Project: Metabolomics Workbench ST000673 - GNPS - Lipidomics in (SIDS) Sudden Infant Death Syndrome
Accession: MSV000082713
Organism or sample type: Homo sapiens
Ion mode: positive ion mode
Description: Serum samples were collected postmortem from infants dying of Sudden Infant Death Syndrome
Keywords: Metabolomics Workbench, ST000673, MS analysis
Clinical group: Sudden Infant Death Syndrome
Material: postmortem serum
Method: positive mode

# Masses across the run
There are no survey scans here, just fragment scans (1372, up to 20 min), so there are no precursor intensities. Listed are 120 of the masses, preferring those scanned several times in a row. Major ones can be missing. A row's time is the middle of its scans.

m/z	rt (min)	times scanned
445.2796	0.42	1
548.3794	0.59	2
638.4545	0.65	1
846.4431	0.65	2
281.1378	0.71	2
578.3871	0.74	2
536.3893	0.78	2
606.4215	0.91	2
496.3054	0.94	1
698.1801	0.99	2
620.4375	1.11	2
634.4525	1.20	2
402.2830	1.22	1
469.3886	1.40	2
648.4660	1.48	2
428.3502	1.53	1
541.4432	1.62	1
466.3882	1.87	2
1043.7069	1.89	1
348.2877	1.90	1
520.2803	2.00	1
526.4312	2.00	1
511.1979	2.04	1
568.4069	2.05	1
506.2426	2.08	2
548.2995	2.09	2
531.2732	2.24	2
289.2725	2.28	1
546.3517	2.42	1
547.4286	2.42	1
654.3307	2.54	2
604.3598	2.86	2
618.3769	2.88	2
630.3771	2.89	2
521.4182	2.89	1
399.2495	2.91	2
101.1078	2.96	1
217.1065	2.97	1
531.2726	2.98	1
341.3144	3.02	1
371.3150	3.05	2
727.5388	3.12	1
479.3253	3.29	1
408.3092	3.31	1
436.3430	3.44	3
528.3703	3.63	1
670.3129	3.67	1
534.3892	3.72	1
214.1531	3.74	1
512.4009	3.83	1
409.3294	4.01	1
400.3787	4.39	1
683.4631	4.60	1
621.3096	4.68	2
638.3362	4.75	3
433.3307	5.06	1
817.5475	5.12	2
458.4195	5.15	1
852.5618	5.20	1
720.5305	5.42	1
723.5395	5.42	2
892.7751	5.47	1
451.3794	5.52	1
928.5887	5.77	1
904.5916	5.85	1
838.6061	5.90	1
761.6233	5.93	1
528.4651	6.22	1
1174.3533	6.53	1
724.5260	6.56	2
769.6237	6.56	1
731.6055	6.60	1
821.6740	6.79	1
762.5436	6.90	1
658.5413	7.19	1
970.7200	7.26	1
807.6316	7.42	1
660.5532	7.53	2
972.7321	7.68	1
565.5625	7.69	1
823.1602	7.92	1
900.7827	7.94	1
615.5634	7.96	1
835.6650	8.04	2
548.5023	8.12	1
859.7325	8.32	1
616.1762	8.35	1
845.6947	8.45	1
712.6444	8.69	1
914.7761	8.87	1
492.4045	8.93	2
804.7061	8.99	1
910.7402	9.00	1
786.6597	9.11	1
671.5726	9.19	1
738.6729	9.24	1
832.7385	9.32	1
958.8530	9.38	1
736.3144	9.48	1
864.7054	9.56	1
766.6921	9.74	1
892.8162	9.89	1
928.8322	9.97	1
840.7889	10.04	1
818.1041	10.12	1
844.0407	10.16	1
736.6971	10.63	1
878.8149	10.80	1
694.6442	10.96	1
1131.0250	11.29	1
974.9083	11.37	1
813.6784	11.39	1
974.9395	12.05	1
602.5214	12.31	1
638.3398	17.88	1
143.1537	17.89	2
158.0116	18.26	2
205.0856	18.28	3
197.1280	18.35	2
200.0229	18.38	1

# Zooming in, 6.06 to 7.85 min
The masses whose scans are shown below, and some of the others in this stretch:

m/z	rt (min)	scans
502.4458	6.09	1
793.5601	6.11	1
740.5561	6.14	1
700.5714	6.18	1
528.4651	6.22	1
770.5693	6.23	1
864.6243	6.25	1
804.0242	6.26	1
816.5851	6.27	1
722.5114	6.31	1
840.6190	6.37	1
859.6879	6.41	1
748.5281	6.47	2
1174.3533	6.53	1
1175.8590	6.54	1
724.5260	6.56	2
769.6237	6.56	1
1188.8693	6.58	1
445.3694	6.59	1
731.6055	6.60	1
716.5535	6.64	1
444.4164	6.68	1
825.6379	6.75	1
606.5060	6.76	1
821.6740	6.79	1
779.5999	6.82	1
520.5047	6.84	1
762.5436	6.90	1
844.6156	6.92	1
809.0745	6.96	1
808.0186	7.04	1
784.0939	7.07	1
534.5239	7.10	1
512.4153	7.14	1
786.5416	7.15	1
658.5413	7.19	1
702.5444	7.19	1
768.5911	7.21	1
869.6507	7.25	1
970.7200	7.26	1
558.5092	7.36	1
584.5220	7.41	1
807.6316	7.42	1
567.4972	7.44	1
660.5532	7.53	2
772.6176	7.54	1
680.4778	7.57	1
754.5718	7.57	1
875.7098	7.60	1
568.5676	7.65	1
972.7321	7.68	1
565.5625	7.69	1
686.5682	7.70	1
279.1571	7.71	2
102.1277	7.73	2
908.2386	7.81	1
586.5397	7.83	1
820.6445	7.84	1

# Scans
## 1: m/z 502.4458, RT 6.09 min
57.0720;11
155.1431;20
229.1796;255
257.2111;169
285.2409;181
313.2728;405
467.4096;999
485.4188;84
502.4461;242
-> Fragments are those of a diacylglycerol. Mass fits DG 26:0, C29H56O5, as [M+NH4]+.
Fragment ions: 502.4461 C29H60NO5+ precursor | 485.4188 C29H57O5+ (loss of NH3) | 467.4096 C29H55O4+ (loss of H2O + NH3) | 313.2728 C19H37O3+ | 285.2409 C17H33O3+ | 257.2111 C15H29O3+ | 229.1796 C13H25O3+

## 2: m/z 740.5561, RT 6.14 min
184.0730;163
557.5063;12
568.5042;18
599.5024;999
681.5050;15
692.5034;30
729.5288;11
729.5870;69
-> Ion formula C42H79NO7P+; adduct and structure open. (p = 0.91).
Fragment ions: 599.5024 C39H67O4+ | 184.0730 C5H15NO4P+

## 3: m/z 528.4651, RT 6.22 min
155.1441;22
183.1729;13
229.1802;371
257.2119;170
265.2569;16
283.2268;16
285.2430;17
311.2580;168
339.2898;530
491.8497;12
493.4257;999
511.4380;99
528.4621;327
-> Ion C31H62NO5+, likely [M+NH4]+ of C31H58O5; structure open. (p = 1.00). Likely class: Glycerolipids.
Fragment ions: 528.4621 C31H62NO5+ precursor | 511.4380 C31H59O5+ (loss of NH3) | 493.4257 C31H57O4+ (loss of H2O + NH3) | 339.2898 C21H39O3+ | 311.2580 C19H35O3+ | 257.2119 C15H29O3+ | 229.1802 C13H25O3+

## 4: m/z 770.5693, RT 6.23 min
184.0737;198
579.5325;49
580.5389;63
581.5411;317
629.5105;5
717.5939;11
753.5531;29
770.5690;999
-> The ion is best explained as C43H81NO8P+.
Fragment ions: 770.5690 C43H81NO8P+ precursor | 579.5325 C37H71O4+ | 184.0737 C5H15NO4P+

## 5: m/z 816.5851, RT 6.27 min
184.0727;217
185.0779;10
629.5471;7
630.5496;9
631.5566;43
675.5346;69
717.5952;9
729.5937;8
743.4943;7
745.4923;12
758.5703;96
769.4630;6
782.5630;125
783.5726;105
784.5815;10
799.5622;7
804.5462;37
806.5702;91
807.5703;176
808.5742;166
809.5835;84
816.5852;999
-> [M+H]+ of PC O-40:8, C48H82NO7P (rule-based lipid annotation).
Fragment ions: 816.5852 C48H83NO7P+ precursor | 782.5630 C48H79O6P+• | 717.5952 C45H82O4P+ (loss of C3HNO3) | 630.5496 C40H72NO4+ | 184.0727 C5H15NO4P+

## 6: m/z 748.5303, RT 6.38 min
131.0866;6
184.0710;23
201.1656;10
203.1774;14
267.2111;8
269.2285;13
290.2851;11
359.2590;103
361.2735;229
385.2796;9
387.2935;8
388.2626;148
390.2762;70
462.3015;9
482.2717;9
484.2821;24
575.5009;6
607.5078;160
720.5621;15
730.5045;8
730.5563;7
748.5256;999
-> Ion formula C43H75NO7P+; adduct and structure open. (p = 1.00). Likely class: Glycerophospholipids.
Fragment ions: 748.5256 C43H75NO7P+ precursor | 484.2821 C25H43NO6P+ | 390.2762 C20H41NO4P+ | 361.2735 C23H37O3+ | 359.2590 C23H35O3+ | 290.2851 C20H36N+ | 269.2285 C20H29+

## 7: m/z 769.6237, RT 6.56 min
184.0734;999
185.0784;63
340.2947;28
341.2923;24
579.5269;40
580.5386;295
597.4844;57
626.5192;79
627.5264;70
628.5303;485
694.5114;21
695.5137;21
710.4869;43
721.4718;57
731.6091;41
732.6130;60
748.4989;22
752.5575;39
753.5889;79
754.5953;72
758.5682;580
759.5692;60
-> Best ion formula, uncertain: C44H86N2O6P+. (p = 0.53).
Fragment ions: 753.5889 C43H82N2O6P+ (loss of CH4) | 731.6091 C41H84N2O6P+ (loss of C3H2) | 184.0734 C5H15NO4P+

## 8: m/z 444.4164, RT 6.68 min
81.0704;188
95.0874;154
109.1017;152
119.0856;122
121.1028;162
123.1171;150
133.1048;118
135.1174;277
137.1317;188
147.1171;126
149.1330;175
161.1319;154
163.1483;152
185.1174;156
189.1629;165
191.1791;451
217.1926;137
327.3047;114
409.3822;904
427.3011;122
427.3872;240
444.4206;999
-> Ion C30H54NO+, likely [M+NH4]+ of C30H50O; structure open. (p = 0.85). Likely class: Prenol lipids.
Fragment ions: 444.4206 C30H54NO+ precursor | 409.3822 C30H49+ (loss of H2O + NH3) | 327.3047 C24H39+ | 191.1791 C14H23+ | 189.1629 C14H21+ | 163.1483 C12H19+ | 161.1319 C12H17+ | 149.1330 C11H17+ | 147.1171 C11H15+ | 137.1317 C10H17+ | 135.1174 C10H15+ | 123.1171 C9H15+ | 119.0856 C9H11+ | 109.1017 C8H13+ | 81.0704 C6H9+

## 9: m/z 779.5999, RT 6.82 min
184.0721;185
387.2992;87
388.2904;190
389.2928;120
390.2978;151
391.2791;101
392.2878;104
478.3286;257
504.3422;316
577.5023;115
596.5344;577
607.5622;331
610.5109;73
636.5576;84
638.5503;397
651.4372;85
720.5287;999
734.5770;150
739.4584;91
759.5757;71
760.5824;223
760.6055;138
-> Mass differences fit CH3NO to 734.5770, C3H9N to 720.5287.

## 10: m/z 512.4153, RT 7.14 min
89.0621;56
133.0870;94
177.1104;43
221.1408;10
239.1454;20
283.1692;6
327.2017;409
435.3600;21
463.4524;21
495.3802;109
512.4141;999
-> Ion C26H58NO8+, likely [M+NH4]+ of C26H54O8; structure open. (p = 0.94). Likely class: Organooxygen compounds.
Fragment ions: 512.4141 C26H58NO8+ precursor | 327.2017 C14H31O8+ | 133.0870 C6H13O3+
Chance of each structure for C26H54O8 [M+NH4]+: Dodecylheptaglycol, CCCCCCCCCCCCOCCOCCOCCOCCOCCOCCOCCO 0.13 | CCCCCCCCCCC(C)OCCOCCOCCOCCOCCOCCOCCO (in silico) 0.07 | CCCCCCCC(CCCC)OCCOCCOCCOCCOCCOCCOCCO 0.06 | something else 0.74

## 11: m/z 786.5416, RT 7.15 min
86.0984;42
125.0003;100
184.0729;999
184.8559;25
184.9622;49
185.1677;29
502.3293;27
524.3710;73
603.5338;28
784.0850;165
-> A weak lead: PC O-38:9, C46H76NO7P, [M+H]+. (p = 0.61).
Fragment ions: 184.0729 C5H15NO4P+ | 125.0003 C2H6O4P+

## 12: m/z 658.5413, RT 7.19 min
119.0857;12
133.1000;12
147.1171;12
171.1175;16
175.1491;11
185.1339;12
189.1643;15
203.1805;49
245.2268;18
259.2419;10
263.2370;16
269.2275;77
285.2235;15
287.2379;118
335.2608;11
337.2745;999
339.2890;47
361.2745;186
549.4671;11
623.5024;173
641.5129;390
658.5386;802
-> Level 3: DG 18:2_20:4 | C41H68O5 | [M+NH4]+.
Fragment ions: 658.5386 C41H72NO5+ precursor | 641.5129 C41H69O5+ (loss of NH3) | 623.5024 C41H67O4+ (loss of H2O + NH3) | 361.2745 C23H37O3+ | 339.2890 C21H39O3+ | 337.2745 C21H37O3+ | 287.2379 C20H31O+ | 269.2275 C20H29+ | 203.1805 C15H23+

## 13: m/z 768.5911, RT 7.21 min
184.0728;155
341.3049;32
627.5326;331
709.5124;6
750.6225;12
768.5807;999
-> Probably PC O-36:4, C44H82NO7P, as [M+H]+. (p = 0.82).
Fragment ions: 627.5326 C41H71O4+ | 341.3049 C21H41O3+ | 184.0728 C5H15NO4P+

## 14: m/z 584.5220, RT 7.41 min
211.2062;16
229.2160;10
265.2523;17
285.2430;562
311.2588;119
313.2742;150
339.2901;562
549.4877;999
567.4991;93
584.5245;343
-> diacylglycerol; DG 14:0_18:1; C35H66O5; [M+NH4]+.
Fragment ions: 584.5245 C35H70NO5+ precursor | 567.4991 C35H67O5+ (loss of NH3) | 549.4877 C35H65O4+ (loss of H2O + NH3) | 339.2901 C21H39O3+ | 313.2742 C19H37O3+ | 311.2588 C19H35O3+ | 285.2430 C17H33O3+

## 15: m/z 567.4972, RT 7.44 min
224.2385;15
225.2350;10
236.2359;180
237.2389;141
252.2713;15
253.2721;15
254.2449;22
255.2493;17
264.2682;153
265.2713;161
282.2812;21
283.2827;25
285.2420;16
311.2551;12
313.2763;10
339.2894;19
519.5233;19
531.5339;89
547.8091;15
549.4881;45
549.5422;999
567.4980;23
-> Appears at about the same time as scan 14, and together they fit one molecule, C35H66O5, as [M+NH4]+ there and [M+H]+ here. So this ion is probably C35H67O5+.

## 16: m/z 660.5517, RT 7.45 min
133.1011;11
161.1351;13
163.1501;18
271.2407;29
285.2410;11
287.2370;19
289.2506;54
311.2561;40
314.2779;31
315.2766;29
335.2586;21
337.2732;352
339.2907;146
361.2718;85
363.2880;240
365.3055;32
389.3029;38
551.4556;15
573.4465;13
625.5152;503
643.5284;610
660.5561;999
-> Best ion formula, uncertain: C41H72NO5+. What was isolated is the M+2 isotope of that ion.

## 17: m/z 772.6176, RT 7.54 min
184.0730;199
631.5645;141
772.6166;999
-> Ion C44H87NO7P+, likely [M+H]+ of C44H86NO7P; structure open. (p = 0.96). Likely class: Glycerophospholipids.
Fragment ions: 772.6166 C44H87NO7P+ precursor | 631.5645 C41H75O4+ | 184.0730 C5H15NO4P+

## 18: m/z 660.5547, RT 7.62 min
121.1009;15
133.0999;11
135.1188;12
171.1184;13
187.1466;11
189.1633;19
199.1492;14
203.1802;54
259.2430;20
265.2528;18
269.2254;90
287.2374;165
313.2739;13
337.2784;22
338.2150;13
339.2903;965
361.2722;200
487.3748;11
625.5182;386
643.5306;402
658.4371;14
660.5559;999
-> The fragments point to diacylglycerol: DG 18:1_20:4, C41H70O5, [M+NH4]+.
Fragment ions: 660.5559 C41H74NO5+ precursor | 643.5306 C41H71O5+ (loss of NH3) | 625.5182 C41H69O4+ (loss of H2O + NH3) | 361.2722 C23H37O3+ | 339.2903 C21H39O3+ | 287.2374 C20H31O+ | 269.2254 C20H29+ | 203.1802 C15H23+

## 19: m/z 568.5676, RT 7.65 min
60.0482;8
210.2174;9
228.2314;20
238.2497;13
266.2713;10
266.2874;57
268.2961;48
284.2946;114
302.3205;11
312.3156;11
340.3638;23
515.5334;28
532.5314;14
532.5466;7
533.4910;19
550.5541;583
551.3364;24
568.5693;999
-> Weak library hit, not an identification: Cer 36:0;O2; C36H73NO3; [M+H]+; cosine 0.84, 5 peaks. Tentative formulas, best first: C36H74NO3+, score 0.90. The first would be C36H73NO3 as [M+H]+. If C36H74NO3+: assigned ions: 550.5541 C36H72NO2+, 284.2946 C18H38NO+.

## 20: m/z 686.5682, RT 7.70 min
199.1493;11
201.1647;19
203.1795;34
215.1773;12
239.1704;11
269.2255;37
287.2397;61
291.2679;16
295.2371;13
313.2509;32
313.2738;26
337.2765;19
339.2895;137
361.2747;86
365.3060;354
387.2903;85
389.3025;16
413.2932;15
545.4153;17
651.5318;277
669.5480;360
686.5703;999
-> [M+NH4]+ of DG 40:6, C43H72O5 (rule-based lipid annotation).
Fragment ions: 686.5703 C43H76NO5+ precursor | 669.5480 C43H73O5+ (loss of NH3) | 651.5318 C43H71O4+ (loss of H2O + NH3) | 387.2903 C25H39O3+ | 365.3060 C23H41O3+ | 361.2747 C23H37O3+ | 339.2895 C21H39O3+ | 313.2738 C19H37O3+ | 313.2509 C22H33O+ | 291.2679 C20H35O+ | 269.2255 C20H29+ | 203.1795 C15H23+ | 201.1647 C15H21+

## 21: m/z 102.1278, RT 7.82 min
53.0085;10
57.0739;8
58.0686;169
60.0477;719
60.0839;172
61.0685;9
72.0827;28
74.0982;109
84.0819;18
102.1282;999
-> Best ion formula, uncertain: C6H16N+. Much of the strong signal is not assigned to this ion.

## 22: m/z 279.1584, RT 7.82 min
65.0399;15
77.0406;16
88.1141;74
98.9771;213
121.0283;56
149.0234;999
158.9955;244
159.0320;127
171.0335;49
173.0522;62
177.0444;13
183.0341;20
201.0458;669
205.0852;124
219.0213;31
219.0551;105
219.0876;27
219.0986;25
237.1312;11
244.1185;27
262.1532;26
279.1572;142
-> Likely calcium adduct ion: CaC10H27N2O4+. (p = 0.73)

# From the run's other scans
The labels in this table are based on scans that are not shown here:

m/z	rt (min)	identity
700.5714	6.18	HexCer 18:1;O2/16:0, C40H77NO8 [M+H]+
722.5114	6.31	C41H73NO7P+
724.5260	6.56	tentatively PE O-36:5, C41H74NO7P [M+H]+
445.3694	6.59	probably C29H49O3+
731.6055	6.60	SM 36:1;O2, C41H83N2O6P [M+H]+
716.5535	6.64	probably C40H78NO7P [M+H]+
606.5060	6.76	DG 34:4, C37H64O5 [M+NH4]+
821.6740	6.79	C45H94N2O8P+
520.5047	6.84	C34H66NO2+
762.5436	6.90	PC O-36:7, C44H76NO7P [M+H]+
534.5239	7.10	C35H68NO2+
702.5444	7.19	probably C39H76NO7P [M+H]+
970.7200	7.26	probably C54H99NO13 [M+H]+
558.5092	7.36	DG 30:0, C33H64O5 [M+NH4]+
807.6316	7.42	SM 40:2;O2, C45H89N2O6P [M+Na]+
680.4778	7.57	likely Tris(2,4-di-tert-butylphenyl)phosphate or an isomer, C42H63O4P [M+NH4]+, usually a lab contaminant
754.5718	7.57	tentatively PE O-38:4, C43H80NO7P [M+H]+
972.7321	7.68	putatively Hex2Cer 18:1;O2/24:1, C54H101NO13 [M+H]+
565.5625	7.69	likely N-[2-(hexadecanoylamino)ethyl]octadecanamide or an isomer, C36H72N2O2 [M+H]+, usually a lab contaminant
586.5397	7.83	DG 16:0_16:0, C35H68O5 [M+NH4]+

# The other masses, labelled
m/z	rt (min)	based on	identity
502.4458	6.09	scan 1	DG 26:0, C29H56O5 [M+NH4]+
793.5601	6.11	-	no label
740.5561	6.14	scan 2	C42H79NO7P+
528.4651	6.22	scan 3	probably C31H58O5 [M+NH4]+
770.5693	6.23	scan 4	C43H81NO8P+
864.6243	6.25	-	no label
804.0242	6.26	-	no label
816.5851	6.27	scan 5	PC O-40:8, C48H82NO7P [M+H]+
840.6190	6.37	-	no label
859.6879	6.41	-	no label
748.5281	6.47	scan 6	C43H75NO7P+
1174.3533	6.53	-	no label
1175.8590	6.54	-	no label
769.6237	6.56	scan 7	tentatively C44H86N2O6P+
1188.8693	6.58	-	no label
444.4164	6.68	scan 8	probably C30H50O [M+NH4]+
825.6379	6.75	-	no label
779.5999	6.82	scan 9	no label
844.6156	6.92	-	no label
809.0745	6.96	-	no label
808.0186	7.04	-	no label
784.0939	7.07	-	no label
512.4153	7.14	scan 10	probably C26H54O8 [M+NH4]+
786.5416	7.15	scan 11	tentatively PC O-38:9, C46H76NO7P [M+H]+
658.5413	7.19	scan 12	DG 18:2_20:4, C41H68O5 [M+NH4]+
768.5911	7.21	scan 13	likely PC O-36:4, C44H82NO7P [M+H]+
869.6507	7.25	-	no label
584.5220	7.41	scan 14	DG 14:0_18:1, C35H66O5 [M+NH4]+
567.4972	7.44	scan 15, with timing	probably [M+H]+ of the molecule that gives 584.5220 (DG 14:0_18:1)
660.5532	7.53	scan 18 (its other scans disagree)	DG 18:1_20:4, C41H70O5 [M+NH4]+
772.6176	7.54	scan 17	probably C44H86NO7P [M+H]+
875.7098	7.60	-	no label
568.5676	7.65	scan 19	no label
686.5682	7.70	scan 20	DG 40:6, C43H72O5 [M+NH4]+
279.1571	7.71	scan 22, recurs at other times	probably a calcium adduct ion (perhaps background, or a peak's tail)
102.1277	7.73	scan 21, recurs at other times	tentatively C6H16N+ (the spectrum may be mixed) (perhaps background, or a peak's tail)
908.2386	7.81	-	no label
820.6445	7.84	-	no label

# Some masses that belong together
- At 7.41 min, 2 masses probably come from one molecule, DG 14:0_18:1 (C35H66O5): 584.5220 [M+NH4]+ and 567.4972 [M+H]+.